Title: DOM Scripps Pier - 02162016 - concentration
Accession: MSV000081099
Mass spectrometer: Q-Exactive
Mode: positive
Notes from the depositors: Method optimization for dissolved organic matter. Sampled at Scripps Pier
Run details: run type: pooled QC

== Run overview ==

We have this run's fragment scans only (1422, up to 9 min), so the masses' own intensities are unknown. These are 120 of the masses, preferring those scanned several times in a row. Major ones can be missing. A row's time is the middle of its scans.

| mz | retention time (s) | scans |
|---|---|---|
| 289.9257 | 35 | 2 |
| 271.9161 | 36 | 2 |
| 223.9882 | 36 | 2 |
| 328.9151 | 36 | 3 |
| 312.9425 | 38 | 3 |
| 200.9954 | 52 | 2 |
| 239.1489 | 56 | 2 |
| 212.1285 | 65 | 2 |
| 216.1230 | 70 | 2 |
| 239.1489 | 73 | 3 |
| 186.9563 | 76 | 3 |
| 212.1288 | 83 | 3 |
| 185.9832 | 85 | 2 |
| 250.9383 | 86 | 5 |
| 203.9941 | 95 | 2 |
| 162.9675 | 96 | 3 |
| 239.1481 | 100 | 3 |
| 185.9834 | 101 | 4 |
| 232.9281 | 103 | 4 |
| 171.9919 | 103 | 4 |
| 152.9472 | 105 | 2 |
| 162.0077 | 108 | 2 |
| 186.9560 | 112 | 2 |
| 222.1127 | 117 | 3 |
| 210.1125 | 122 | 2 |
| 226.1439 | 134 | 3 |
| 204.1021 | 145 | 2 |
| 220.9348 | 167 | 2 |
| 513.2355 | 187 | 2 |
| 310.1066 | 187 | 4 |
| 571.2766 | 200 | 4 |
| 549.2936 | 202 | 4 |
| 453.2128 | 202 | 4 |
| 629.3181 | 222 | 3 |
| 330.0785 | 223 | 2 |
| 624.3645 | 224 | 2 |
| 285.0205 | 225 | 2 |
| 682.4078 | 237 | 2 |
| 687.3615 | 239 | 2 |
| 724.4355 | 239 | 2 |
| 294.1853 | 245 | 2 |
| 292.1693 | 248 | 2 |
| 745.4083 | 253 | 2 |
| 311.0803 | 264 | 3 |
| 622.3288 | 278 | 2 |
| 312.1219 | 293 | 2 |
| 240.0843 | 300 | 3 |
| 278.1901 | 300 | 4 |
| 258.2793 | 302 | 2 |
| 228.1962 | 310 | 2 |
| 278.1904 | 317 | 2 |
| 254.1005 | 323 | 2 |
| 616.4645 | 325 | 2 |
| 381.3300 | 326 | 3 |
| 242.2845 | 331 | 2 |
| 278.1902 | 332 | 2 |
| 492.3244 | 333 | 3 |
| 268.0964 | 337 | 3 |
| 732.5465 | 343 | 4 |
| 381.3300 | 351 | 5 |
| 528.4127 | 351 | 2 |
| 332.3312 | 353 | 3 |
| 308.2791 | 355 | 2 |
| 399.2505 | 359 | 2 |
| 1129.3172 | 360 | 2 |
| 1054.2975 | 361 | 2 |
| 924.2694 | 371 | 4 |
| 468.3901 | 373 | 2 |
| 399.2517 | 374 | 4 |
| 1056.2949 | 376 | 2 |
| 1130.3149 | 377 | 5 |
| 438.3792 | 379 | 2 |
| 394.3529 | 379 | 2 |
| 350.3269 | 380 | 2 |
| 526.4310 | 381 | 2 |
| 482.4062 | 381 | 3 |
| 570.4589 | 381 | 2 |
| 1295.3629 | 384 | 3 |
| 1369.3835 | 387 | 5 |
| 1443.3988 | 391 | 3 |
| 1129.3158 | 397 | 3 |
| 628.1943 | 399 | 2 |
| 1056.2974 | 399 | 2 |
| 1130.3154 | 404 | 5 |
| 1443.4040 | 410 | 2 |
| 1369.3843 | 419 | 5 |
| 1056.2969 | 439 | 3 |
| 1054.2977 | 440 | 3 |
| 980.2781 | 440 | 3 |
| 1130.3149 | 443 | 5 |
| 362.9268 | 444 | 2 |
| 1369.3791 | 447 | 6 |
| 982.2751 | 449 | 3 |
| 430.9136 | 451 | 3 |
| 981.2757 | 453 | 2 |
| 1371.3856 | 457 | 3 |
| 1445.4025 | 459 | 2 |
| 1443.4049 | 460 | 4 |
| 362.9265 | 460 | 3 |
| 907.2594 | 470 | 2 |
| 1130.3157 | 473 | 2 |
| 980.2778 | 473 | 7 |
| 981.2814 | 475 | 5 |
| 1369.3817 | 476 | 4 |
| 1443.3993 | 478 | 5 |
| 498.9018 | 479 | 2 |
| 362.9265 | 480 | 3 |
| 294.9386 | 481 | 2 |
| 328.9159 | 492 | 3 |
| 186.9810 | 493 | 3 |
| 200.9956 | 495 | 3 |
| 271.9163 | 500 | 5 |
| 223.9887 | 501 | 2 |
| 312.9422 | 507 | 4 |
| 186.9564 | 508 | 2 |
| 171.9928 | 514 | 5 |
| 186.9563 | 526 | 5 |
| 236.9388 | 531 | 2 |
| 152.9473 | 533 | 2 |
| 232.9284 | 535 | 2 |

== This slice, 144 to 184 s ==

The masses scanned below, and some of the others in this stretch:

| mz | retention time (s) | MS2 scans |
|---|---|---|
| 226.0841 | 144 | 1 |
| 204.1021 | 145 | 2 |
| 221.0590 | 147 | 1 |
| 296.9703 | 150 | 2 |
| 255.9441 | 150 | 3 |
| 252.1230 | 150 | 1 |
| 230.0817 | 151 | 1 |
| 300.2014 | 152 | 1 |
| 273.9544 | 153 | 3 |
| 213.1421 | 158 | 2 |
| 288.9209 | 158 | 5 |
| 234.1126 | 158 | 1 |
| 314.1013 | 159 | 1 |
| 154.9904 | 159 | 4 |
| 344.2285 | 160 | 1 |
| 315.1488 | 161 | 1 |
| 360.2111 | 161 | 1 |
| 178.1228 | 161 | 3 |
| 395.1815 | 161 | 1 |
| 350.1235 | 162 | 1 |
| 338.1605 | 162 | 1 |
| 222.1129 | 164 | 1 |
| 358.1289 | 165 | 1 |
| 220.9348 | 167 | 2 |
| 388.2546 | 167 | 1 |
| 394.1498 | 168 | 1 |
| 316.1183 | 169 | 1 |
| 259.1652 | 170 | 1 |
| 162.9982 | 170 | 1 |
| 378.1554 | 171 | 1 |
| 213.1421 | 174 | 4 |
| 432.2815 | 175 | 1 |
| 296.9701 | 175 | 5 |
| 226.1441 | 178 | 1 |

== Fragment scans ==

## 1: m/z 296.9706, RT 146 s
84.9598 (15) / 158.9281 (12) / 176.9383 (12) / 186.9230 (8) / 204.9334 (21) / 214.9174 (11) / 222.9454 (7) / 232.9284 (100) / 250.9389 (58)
Reads as inorganic or metal-containing ion.

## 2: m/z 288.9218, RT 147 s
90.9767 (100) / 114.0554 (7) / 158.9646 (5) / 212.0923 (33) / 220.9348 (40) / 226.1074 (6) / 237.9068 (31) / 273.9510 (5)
Reads as inorganic or metal-containing ion.

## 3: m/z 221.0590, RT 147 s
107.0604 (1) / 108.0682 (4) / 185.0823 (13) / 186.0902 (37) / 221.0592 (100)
C10H10ClN4+; most likely C10H9ClN4 as [M+H]+. No structure assigned.
Chance of each structure for C10H9ClN4 [M+H]+: 4-N-(6-chloropyridazin-3-yl)benzene-1,4-diamine, Nc1ccc(Nc2ccc(Cl)nn2)cc1: 29% | 4-N-(5-chloropyrimidin-2-yl)benzene-1,4-diamine, Nc1ccc(Nc2ncc(Cl)cn2)cc1: 4% | Nc1ccc(Nc2nccc(Cl)n2)cc1 (in silico): 3% | other: 64%
Assigned peaks: 221.0592 precursor | 186.0902 C10H10N4+• | 185.0823 C10H9N4+ | 108.0682 C6H8N2+•

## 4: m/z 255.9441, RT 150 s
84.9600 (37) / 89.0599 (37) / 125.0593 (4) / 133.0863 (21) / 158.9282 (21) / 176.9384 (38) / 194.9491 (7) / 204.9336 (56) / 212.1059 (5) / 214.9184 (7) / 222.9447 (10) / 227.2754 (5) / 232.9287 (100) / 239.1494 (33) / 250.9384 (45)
Reads as inorganic or metal-containing ion.

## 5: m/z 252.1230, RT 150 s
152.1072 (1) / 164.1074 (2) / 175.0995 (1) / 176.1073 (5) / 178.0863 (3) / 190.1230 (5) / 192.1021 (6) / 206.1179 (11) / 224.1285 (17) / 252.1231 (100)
C13H18NO4+; most likely C13H17NO4 as [M+H]+. No structure assigned.
Assigned peaks: 252.1231 precursor | 224.1285 C12H18NO3+ | 206.1179 C12H16NO2+ | 192.1021 C11H14NO2+ | 190.1230 C12H16NO+ | 178.0863 C10H12NO2+ | 176.1073 C11H14NO+ | 164.1074 C10H14NO+ | 152.1072 C9H14NO+

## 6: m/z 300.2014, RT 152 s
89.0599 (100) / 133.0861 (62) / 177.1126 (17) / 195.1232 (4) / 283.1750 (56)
Hexaethylene glycol, OCCOCCOCCOCCOCCOCCO; C12H26O7, [M+NH4]+. No standard was run. Class: Organooxygen compounds.
Chance of each structure for C12H26O7 [M+NH4]+: Hexaethylene glycol, OCCOCCOCCOCCOCCOCCO: 95% | other: 5%
Assigned peaks: 283.1750 C12H27O7+ | 195.1232 C8H19O5+ (*OCCOCCOCCOCCO) | 133.0861 C6H13O3+ (*CCOCCOCCO) | 89.0599 C4H9O2+ (*CCOCCO)

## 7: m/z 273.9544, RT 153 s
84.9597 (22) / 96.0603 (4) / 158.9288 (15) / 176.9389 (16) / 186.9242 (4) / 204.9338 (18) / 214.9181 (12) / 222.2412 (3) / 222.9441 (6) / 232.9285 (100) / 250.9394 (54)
Reads as inorganic or metal-containing ion.

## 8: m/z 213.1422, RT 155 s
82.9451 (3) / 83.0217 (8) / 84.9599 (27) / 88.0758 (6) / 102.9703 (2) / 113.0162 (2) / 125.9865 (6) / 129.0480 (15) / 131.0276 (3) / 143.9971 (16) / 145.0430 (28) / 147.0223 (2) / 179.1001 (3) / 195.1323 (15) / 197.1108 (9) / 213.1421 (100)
Losses from the precursor: H2O to 195.1323.

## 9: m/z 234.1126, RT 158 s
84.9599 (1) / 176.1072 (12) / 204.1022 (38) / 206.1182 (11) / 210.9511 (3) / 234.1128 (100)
C13H16NO3+; most likely C13H15NO3 as [M+H]+. No structure assigned.
Assigned peaks: 234.1128 precursor | 206.1182 C12H16NO2+ | 204.1022 C12H14NO2+ | 176.1072 C11H14NO+

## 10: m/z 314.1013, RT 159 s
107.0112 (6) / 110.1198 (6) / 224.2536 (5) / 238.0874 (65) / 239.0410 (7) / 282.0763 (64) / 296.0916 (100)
C17H16NO5+; most likely C17H15NO5 as [M+H]+. No structure assigned.
Assigned peaks: 296.0916 C17H14NO4+ | 282.0763 C16H12NO4+ | 238.0874 C15H12NO2+

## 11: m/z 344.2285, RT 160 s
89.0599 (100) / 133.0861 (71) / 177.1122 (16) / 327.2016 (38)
[M+NH4]+ of C14H30O8; best candidate, uncertain: heptaethylene glycol, OCCOCCOCCOCCOCCOCCOCCO. Class: Organooxygen compounds.
Chance of each structure for C14H30O8 [M+NH4]+: heptaethylene glycol, OCCOCCOCCOCCOCCOCCOCCO: 64% | other: 36%
Assigned peaks: 327.2016 C14H31O8+ | 177.1122 C8H17O4+ | 133.0861 C6H13O3+ | 89.0599 C4H9O2+

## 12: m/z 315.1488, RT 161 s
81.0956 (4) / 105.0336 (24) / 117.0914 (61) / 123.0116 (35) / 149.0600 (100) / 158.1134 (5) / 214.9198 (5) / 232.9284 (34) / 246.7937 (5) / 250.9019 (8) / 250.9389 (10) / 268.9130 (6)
Formula candidates: C13H23N4O3S+, score 0.36.

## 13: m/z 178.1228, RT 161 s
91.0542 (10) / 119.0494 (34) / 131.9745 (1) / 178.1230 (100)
Ion formula C11H16NO+; adduct and structure open.
Chance of each structure for C11H16NO [M]+: trimethyl(phenacyl)azanium, C[N+](C)(C)CC(=O)c1ccccc1: 51% | other: 49%
Assigned peaks: 178.1230 precursor | 119.0494 C8H7O+ | 91.0542 C7H7+

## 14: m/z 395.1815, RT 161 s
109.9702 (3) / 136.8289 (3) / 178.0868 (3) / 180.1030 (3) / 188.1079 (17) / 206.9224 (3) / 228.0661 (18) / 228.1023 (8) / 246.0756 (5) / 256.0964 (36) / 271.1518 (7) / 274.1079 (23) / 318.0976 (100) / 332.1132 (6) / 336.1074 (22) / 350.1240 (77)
Losses from the precursor: C2H7N to 350.1240, C3H9N to 336.1074.

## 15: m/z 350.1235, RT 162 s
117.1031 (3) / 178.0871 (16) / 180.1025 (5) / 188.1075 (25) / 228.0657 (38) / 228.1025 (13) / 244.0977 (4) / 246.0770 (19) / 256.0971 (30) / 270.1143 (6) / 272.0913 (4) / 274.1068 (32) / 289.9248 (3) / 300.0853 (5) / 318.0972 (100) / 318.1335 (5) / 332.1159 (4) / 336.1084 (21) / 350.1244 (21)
Ion formula C17H20NO7+; adduct and structure open.
Assigned peaks: 350.1244 precursor | 336.1084 C16H18NO7+ | 318.0972 C16H16NO6+ | 274.1068 C15H16NO4+ | 272.0913 C15H14NO4+ | 256.0971 C15H14NO3+ | 246.0770 C13H12NO4+ | 244.0977 C14H14NO3+ | 228.1025 C14H14NO2+ | 228.0657 C13H10NO3+ | 188.1075 C12H14NO+ | 180.1025 C10H14NO2+ | 178.0871 C10H12NO2+

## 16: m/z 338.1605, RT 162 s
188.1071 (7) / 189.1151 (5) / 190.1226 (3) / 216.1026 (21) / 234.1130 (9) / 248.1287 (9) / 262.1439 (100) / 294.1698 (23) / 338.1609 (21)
Ion formula probably C17H24NO6+.
Assigned peaks: 338.1609 precursor | 294.1698 C16H24NO4+ | 262.1439 C15H20NO3+ | 248.1287 C14H18NO3+ | 234.1130 C13H16NO3+ | 216.1026 C13H14NO2+ | 188.1071 C12H14NO+

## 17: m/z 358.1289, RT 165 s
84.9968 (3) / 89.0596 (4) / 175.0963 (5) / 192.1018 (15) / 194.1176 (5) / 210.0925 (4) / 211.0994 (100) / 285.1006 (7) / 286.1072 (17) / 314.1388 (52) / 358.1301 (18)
Best formula C19H19NO6 as [M+H]+; not identified further.
Assigned peaks: 358.1301 precursor | 314.1388 C18H20NO4+ | 286.1072 C16H16NO4+ | 211.0994 C14H13NO+• | 210.0925 C14H12NO+ | 194.1176 C11H16NO2+ | 192.1018 C11H14NO2+

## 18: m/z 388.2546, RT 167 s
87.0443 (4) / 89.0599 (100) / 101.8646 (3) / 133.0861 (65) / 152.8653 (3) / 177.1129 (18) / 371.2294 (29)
[M+NH4]+ of C16H34O9; best candidate, uncertain: Octaethylene glycol, OCCOCCOCCOCCOCCOCCOCCOCCO. Class: Organooxygen compounds.
Chance of each structure for C16H34O9 [M+NH4]+: Octaethylene glycol, OCCOCCOCCOCCOCCOCCOCCOCCO: 60% | other: 40%
Assigned peaks: 371.2294 C16H35O9+ | 177.1129 C8H17O4+ | 133.0861 C6H13O3+ | 89.0599 C4H9O2+ | 87.0443 C4H7O2+

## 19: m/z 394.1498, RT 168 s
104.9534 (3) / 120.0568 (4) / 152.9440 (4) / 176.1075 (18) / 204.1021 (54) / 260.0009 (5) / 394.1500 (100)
Formula candidates: C19H24NO8+, score 0.68. Assuming C19H24NO8+: fragment formulas: 204.1021 C12H14NO2+, 176.1075 C11H14NO+.

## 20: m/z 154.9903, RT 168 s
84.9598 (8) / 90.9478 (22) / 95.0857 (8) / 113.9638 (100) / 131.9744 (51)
Reads as iron adduct ion (FeC4H7N2O+).

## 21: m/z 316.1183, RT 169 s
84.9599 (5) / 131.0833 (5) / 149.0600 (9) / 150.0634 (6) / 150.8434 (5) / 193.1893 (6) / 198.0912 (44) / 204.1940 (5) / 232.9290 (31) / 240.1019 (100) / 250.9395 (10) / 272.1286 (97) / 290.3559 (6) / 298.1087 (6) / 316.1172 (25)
Losses from the precursor: CO2 to 272.1286. Formula candidates: C17H18NO5+, score 0.94. The first would be C17H17NO5 as [M+H]+. Assuming C17H18NO5+: peaks explained: 298.1087 C17H16NO4+, 272.1286 C16H18NO3+, 240.1019 C15H14NO2+, 198.0912 C13H12NO+, 149.0600 C9H9O2+.

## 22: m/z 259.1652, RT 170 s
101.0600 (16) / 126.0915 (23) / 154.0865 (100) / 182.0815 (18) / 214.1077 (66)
Ion formula C12H23N2O4+; adduct and structure open.
Assigned peaks: 214.1077 C10H16NO4+ | 182.0815 C9H12NO3+ | 154.0865 C8H12NO2+ | 126.0915 C7H12NO+ | 101.0600 C5H9O2+

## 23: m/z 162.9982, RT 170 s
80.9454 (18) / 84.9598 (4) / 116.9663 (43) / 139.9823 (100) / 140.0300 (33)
Reads as inorganic or metal-containing ion.

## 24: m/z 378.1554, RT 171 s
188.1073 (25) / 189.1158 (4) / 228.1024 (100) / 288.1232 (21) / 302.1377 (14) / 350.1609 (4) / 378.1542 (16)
Formula candidates: C19H24NO7+, score 0.67. Assuming C19H24NO7+: peaks explained: 302.1377 C17H20NO4+, 288.1232 C16H18NO4+, 228.1024 C14H14NO2+, 188.1073 C12H14NO+.

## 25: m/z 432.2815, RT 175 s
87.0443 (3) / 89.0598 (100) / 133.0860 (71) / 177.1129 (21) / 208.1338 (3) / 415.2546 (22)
Likely Nonaethylene glycol, OCCOCCOCCOCCOCCOCCOCCOCCOCCO (C18H38O10, [M+NH4]+). Class: Organooxygen compounds.
Chance of each structure for C18H38O10 [M+NH4]+: Nonaethylene glycol, OCCOCCOCCOCCOCCOCCOCCOCCOCCO: 88% | other: 12%
Assigned peaks: 415.2546 C18H39O10+ | 177.1129 C8H17O4+ (*CCOCCOCCOCCO) | 133.0860 C6H13O3+ (*CCOCCOCCO) | 89.0598 C4H9O2+ (*CCOCCO)

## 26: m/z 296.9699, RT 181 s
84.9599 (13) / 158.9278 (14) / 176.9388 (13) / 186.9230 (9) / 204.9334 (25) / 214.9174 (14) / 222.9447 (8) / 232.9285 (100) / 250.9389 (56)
Reads as inorganic or metal-containing ion.

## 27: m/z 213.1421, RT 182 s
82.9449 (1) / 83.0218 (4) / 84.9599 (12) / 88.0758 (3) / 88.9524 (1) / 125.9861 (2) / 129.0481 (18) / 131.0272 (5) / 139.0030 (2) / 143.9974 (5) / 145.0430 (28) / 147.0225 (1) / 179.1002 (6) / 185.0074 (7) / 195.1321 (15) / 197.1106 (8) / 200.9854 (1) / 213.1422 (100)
Losses from the precursor: H2O to 195.1321.

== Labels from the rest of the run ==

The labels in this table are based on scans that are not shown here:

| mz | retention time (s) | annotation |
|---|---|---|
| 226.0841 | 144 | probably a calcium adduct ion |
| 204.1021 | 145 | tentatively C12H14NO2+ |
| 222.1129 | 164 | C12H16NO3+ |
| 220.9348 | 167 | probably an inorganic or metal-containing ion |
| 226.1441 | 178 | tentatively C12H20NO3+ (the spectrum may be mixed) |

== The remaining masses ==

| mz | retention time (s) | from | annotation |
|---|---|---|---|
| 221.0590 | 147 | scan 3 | probably C10H9ClN4 [M+H]+ |
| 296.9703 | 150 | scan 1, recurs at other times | probably an inorganic or metal-containing ion (perhaps background, or a peak's tail) |
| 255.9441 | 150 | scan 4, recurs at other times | probably an inorganic or metal-containing ion (perhaps background, or a peak's tail) |
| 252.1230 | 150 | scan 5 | probably C13H17NO4 [M+H]+ |
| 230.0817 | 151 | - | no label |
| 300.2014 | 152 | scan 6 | Hexaethylene glycol, C12H26O7 [M+NH4]+, usually a lab contaminant |
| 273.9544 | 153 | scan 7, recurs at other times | probably an inorganic or metal-containing ion (perhaps background, or a peak's tail) |
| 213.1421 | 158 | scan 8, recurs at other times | no label (perhaps background, or a peak's tail) |
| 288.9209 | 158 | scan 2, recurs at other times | probably an inorganic or metal-containing ion (perhaps background, or a peak's tail) |
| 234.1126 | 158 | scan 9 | probably C13H15NO3 [M+H]+ |
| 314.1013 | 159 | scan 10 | probably C17H15NO5 [M+H]+ |
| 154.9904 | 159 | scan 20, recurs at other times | probably an iron adduct ion (perhaps background, or a peak's tail) |
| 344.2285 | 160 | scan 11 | tentatively heptaethylene glycol, C14H30O8 [M+NH4]+, usually a lab contaminant |
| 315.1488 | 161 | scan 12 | no label |
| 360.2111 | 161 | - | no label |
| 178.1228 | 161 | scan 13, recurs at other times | C11H16NO+ (perhaps background, or a peak's tail) |
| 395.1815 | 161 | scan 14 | no label |
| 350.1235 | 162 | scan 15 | C17H20NO7+ |
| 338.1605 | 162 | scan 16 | tentatively C17H24NO6+ |
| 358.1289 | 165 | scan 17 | probably C19H19NO6 [M+H]+ |
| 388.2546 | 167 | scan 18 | tentatively Octaethylene glycol, C16H34O9 [M+NH4]+, usually a lab contaminant |
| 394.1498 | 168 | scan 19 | no label |
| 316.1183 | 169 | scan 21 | no label |
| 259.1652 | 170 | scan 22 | C12H23N2O4+ |
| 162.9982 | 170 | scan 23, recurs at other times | probably an inorganic or metal-containing ion (perhaps background, or a peak's tail) |
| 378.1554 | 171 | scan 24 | no label |
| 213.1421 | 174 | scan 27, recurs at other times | no label (perhaps background, or a peak's tail) |
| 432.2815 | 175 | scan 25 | likely Nonaethylene glycol, C18H38O10 [M+NH4]+, usually a lab contaminant |
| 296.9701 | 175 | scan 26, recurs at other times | probably an inorganic or metal-containing ion (perhaps background, or a peak's tail) |